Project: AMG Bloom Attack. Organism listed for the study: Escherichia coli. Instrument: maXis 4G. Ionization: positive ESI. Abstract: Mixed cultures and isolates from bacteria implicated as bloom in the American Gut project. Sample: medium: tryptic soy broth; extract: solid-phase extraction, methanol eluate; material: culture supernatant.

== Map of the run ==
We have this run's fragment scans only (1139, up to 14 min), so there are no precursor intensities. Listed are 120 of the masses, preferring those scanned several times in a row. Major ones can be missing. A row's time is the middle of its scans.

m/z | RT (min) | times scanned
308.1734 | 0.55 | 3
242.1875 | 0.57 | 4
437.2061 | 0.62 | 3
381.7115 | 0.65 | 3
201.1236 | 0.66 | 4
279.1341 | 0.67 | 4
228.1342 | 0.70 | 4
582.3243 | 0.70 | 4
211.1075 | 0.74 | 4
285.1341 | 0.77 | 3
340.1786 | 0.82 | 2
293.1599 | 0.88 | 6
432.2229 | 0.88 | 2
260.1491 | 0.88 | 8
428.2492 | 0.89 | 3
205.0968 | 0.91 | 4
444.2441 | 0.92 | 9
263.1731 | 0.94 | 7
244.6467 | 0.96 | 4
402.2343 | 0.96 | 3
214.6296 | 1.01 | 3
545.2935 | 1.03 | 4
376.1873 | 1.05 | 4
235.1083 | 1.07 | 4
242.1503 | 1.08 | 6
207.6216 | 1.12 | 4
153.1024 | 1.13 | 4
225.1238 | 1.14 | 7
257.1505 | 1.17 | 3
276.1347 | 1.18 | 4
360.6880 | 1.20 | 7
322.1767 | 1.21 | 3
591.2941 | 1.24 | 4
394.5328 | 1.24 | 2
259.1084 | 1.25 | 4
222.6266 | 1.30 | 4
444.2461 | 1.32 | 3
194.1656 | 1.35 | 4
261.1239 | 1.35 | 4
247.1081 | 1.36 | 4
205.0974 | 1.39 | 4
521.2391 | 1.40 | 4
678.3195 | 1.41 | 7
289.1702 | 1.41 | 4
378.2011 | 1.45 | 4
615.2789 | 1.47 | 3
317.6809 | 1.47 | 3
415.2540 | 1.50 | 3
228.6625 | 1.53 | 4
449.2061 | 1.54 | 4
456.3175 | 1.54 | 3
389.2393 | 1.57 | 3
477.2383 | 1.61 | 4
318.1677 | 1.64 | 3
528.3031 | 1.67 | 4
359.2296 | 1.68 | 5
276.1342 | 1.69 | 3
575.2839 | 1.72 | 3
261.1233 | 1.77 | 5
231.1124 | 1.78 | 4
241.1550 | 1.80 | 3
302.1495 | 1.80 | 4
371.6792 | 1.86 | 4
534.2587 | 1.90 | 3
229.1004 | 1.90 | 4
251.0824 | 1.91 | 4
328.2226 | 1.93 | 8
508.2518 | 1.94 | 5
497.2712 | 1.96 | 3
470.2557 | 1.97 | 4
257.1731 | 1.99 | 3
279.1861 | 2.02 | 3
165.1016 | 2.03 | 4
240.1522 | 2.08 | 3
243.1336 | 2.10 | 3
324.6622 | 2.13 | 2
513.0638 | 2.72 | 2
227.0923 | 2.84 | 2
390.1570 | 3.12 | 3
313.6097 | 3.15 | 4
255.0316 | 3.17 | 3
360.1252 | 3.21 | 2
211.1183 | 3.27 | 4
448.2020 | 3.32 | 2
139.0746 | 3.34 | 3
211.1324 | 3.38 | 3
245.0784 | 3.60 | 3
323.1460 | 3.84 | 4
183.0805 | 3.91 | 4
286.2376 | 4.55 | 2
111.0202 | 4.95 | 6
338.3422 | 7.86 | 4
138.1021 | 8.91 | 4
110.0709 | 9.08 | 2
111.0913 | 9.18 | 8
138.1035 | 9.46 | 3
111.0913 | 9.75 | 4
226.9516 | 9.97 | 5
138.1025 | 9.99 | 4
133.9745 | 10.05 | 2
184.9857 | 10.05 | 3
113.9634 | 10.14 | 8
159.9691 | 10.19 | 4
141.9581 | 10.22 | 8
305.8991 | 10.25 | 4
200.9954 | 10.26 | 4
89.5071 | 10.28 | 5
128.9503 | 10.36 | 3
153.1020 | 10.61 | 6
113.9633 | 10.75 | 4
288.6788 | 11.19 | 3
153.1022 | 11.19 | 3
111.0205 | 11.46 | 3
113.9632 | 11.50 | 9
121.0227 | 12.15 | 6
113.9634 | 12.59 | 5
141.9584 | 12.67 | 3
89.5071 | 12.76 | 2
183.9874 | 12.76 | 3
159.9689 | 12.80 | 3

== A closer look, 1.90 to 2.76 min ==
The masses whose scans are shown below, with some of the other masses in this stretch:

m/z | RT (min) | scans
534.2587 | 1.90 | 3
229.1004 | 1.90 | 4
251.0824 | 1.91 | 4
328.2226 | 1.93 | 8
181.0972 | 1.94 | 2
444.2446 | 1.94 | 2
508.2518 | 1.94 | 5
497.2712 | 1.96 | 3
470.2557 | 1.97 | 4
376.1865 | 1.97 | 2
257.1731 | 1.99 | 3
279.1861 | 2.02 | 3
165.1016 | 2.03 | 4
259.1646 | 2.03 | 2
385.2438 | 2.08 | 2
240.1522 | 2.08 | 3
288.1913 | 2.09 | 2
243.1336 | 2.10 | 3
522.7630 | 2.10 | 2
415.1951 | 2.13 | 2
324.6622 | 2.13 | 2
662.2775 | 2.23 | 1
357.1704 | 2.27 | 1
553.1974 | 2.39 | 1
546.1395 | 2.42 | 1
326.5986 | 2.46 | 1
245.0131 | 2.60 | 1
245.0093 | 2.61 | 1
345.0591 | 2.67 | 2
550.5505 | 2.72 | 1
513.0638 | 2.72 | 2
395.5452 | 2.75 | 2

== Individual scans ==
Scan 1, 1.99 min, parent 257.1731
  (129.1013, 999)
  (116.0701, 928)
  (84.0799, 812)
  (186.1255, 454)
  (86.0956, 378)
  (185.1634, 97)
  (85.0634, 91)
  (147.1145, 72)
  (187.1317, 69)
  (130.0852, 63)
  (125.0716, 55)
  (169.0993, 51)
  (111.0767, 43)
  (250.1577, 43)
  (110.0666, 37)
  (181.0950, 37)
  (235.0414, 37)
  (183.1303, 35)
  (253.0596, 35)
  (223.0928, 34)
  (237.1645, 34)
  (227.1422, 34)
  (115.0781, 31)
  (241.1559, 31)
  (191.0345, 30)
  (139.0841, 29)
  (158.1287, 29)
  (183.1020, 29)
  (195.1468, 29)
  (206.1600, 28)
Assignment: Low-mass fragments fit 86.0956 C5H12N+, 84.0799 C5H10N+. Commonly read as 86.0956 (leucine or isoleucine immonium), 84.0799 (lysine or pipecolate immonium), though other structures fit.

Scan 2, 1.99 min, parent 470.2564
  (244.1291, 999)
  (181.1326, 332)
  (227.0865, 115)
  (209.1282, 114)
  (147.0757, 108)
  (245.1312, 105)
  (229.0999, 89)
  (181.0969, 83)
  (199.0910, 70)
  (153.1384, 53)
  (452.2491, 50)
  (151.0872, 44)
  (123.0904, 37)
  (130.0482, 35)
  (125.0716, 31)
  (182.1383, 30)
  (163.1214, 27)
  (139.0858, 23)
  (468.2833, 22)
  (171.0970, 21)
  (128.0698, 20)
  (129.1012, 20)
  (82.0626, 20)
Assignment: Ion formula probably C21H36N5O7+. This ion alone may not settle the call. Estimated probability 0.52.

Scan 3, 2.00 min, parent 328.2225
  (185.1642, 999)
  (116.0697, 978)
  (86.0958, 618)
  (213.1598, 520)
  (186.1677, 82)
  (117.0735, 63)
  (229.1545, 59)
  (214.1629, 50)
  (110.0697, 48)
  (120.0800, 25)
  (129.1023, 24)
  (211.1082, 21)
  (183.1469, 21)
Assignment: Likely formula C16H29N3O4 ([M+H]+, ion C16H30N3O4+). Estimated probability 1.00. Likely class: Carboxylic acids and derivatives.
Structure candidates for C16H29N3O4 [M+H]+, most likely first: Val-Leu-Pro, CC(C)CC(NC(=O)C(N)C(C)C)C(=O)N1CCCC1C(=O)O, p=0.29; Val-Ile-Pro, CCC(C)C(NC(=O)C(N)C(C)C)C(=O)N1CCCC1C(=O)O, p=0.14; Ile-Val-Pro, CCC(C)C(N)C(=O)NC(C(=O)N1CCCC1C(=O)O)C(C)C, p=0.06; Leu-Val-Pro, CC(C)CC(N)C(=O)NC(C(=O)N1CCCC1C(=O)O)C(C)C, p=0.05; something else, p=0.46

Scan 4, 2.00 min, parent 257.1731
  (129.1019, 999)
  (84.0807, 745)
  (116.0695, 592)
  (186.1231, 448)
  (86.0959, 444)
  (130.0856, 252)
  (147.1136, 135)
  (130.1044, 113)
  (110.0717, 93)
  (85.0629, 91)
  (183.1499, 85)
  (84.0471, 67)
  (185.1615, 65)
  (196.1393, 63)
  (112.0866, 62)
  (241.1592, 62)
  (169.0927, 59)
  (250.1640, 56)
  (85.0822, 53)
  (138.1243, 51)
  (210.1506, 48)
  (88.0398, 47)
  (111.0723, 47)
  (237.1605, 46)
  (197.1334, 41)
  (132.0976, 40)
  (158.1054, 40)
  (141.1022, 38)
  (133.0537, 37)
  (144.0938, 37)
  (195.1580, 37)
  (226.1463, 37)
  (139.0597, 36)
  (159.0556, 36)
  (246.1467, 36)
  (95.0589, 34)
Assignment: Low-mass fragments fit 86.0959 C5H12N+, 84.0807 C5H10N+. Commonly read as 86.0959 (leucine or isoleucine immonium), 84.0807 (lysine or pipecolate immonium), though other structures fit.

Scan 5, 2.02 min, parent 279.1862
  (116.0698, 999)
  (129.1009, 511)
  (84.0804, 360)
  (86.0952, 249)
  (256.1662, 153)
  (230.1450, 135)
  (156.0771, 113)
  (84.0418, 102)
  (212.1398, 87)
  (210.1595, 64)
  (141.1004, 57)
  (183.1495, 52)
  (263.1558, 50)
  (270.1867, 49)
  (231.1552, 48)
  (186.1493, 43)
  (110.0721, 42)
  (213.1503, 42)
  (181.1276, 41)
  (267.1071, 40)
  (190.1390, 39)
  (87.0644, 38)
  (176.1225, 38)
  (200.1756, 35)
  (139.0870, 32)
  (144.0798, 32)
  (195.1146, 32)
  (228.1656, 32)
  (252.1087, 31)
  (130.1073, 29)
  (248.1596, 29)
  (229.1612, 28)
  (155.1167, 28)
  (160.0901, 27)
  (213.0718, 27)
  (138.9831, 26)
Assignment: Low-mass fragments fit 116.0698 C5H10NO2+, 86.0952 C5H12N+, 84.0804 C5H10N+. Commonly read as 86.0952 (leucine or isoleucine immonium), 84.0804 (lysine or pipecolate immonium), though other structures fit.

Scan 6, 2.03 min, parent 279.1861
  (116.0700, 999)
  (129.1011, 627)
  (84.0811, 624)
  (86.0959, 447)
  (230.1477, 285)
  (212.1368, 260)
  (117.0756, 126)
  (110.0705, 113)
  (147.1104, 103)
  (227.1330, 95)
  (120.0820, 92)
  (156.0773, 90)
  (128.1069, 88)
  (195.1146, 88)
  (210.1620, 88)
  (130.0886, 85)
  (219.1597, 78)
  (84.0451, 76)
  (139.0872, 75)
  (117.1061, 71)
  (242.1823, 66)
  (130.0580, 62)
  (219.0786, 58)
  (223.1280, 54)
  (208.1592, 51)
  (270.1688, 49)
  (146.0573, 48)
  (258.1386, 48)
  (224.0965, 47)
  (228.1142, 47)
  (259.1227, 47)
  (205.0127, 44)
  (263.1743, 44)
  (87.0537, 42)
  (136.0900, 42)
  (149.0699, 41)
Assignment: Low-mass fragments fit 116.0700 C5H10NO2+, 86.0959 C5H12N+, 84.0811 C5H10N+. Commonly read as 86.0959 (leucine or isoleucine immonium), 84.0811 (lysine or pipecolate immonium), though other structures fit.

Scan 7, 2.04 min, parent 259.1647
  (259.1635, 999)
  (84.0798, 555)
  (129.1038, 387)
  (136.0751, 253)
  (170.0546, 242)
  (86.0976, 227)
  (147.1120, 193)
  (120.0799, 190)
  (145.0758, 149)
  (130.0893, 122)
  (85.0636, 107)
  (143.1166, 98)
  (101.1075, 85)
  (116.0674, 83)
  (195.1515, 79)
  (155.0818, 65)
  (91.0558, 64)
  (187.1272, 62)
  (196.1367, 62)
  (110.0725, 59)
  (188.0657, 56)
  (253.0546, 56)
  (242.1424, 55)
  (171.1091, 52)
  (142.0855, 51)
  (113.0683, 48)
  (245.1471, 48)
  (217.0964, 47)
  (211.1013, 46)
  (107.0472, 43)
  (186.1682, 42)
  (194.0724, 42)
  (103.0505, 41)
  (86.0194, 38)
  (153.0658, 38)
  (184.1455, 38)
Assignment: Likely formula C12H22N2O4 ([M+H]+, ion C12H23N2O4+). Estimated probability 0.87. Likely class: Carboxylic acids and derivatives.
Structure candidates for C12H22N2O4 [M+H]+, most likely first: CC(=O)CCCC(=O)NC(CCCCN)C(=O)O (in silico), p=0.12; something else, p=0.88

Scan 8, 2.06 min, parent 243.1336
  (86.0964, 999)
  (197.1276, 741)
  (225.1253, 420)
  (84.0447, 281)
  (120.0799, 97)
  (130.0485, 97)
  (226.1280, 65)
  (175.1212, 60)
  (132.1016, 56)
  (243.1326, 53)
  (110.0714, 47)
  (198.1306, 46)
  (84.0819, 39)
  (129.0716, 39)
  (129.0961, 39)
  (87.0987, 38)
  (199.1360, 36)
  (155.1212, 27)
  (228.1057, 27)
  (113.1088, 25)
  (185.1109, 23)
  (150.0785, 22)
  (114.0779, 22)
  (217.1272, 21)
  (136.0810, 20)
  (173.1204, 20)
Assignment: Precursor loses CH2O2 to 197.1276. Likely formula C11H18N2O4 ([M+H]+, ion C11H19N2O4+). Estimated probability 0.80. Likely class: Carboxylic acids and derivatives.
Structure candidates for C11H18N2O4 [M+H]+, most likely first: 3-(5-butan-2-yl-3,6-dioxopiperazin-2-yl)propanoic acid, CCC(C)C1NC(=O)C(CCC(=O)O)NC1=O, p=0.07; PyroglutamylIsoleucine, CCC(C)C(NC(=O)C1CCC(=O)N1)C(=O)O, p=0.06; Pyroglutamylleucine, CC(C)CC(NC(=O)C1CCC(=O)N1)C(=O)O, p=0.05; something else, p=0.82

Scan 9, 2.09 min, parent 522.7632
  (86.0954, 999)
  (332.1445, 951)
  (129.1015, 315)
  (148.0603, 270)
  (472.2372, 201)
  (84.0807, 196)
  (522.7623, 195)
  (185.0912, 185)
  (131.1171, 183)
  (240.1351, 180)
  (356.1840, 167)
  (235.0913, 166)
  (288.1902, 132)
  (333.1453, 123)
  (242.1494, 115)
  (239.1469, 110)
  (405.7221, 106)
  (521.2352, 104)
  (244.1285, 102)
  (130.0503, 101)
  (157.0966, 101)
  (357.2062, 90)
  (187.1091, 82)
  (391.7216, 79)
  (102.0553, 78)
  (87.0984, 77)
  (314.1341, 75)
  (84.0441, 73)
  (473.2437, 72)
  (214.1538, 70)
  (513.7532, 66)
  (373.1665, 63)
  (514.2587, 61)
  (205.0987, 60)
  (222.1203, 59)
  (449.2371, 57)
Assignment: Low-mass fragments fit 102.0553 C4H8NO2+, 86.0954 C5H12N+, 84.0807 C5H10N+. Commonly read as 86.0954 (leucine or isoleucine immonium), 84.0807 (lysine or pipecolate immonium), though other structures fit.

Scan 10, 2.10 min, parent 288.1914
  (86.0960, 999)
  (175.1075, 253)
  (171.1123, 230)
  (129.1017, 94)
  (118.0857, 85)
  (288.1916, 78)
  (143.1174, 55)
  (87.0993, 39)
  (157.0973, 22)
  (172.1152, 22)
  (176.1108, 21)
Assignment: Tentatively Ile-Gly-Val, CCC(C)C(N)C(=O)NCC(=O)NC(C(=O)O)C(C)C or a related isomer (C13H25N3O4, [M+H]+). Estimated probability 0.56. Likely class: Polypeptides.

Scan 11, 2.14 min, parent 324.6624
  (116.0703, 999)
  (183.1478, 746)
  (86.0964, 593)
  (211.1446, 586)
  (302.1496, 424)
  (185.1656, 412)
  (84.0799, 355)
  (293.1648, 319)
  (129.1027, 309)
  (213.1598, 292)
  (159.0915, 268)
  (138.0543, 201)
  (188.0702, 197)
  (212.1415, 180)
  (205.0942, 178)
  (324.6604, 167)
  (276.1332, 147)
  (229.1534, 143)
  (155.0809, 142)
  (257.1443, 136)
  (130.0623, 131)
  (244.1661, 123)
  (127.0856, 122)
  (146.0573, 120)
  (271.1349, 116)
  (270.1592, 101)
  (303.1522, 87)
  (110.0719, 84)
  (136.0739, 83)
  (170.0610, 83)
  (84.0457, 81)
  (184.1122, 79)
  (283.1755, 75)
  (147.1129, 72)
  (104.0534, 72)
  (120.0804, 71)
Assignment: Low-mass fragments fit 116.0703 C5H10NO2+, 86.0964 C5H12N+, 84.0799 C5H10N+, 84.0457 C4H6NO+. Commonly read as 86.0964 (leucine or isoleucine immonium), 84.0799 (lysine or pipecolate immonium), though other structures fit.

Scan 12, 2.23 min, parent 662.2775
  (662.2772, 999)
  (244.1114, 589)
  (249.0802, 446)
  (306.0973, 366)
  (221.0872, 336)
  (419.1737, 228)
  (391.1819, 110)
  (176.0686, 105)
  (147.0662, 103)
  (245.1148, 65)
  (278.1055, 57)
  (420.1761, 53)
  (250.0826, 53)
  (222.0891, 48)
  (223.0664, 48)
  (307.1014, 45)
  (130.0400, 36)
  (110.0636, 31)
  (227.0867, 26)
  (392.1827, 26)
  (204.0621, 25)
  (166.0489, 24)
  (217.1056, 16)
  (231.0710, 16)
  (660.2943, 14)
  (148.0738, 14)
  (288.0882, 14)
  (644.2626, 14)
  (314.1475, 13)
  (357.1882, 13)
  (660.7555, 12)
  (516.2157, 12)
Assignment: Tentative formulas, best first: C28H44N3O15+ 0.15.

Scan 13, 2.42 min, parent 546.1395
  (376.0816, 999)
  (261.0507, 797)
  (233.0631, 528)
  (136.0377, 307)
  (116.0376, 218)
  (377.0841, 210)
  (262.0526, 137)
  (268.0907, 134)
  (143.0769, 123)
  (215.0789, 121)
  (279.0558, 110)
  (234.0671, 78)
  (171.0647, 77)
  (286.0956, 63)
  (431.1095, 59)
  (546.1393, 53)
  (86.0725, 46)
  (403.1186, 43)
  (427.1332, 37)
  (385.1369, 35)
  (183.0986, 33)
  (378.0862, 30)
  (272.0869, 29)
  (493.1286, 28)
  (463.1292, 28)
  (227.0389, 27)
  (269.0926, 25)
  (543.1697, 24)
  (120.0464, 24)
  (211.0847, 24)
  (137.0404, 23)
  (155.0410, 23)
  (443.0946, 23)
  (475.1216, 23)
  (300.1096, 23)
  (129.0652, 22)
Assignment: Tentative formulas, best first: C21H28N3O12S+ 0.10.

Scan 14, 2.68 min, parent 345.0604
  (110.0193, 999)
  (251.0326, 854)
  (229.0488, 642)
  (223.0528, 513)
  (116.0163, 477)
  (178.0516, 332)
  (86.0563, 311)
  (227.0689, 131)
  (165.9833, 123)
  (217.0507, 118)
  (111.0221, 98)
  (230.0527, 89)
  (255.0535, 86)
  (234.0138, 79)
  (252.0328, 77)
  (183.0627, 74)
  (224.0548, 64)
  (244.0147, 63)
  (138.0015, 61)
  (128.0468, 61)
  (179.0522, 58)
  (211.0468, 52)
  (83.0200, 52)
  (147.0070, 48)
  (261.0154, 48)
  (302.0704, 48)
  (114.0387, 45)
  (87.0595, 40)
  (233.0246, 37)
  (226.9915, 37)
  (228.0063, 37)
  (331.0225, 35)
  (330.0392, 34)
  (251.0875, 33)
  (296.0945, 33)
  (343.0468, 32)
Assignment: Not annotated.

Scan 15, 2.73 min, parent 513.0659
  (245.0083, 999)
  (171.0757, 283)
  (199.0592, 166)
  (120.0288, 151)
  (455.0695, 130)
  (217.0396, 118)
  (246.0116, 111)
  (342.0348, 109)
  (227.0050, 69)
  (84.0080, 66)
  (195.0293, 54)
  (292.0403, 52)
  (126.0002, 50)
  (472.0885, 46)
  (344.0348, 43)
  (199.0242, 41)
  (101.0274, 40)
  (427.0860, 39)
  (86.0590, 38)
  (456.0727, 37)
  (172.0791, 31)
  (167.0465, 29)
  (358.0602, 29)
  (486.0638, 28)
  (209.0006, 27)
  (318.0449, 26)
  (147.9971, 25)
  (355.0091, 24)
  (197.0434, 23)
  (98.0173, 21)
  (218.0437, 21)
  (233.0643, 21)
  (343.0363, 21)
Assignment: Low-mass fragments fit 84.0080 C3H2NO2+. Tentative formulas, best first: C16H23N2O13P2+ 0.11.

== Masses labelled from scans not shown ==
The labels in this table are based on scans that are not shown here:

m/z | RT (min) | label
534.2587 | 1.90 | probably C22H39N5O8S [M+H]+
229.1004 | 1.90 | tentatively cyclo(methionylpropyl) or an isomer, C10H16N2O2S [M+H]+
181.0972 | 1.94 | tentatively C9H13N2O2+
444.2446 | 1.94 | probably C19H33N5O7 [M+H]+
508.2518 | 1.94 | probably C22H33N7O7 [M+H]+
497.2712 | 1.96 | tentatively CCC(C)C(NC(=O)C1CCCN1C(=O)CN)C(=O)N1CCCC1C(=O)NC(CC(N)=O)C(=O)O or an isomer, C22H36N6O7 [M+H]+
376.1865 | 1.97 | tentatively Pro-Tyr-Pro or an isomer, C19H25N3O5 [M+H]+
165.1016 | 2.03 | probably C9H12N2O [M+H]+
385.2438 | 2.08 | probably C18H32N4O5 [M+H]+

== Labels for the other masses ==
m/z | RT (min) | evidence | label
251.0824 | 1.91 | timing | probably [M+Na]+ of the molecule that gives 229.1004 (tentatively cyclo(methionylpropyl) or an isomer)
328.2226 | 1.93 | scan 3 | probably C16H29N3O4 [M+H]+
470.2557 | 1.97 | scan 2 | tentatively C21H36N5O7+
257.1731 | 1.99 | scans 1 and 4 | no label
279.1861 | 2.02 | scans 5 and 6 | no label
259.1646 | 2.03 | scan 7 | probably C12H22N2O4 [M+H]+
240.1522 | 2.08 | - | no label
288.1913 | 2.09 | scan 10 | tentatively Ile-Gly-Val or an isomer, C13H25N3O4 [M+H]+
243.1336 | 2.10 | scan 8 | probably C11H18N2O4 [M+H]+
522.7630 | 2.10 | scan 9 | no label
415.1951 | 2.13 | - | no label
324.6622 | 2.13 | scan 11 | no label
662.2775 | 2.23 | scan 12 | no label
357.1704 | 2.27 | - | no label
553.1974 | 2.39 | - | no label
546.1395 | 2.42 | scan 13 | no label
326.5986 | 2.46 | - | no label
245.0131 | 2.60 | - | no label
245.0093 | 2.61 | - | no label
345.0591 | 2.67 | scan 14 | no label
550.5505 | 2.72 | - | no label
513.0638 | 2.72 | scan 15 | no label
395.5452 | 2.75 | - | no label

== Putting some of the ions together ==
- At 1.90 min, 2 masses probably come from one molecule, tentatively cyclo(methionylpropyl) or an isomer (C10H16N2O2S): 229.1004 [M+H]+ and 251.0824 [M+Na]+.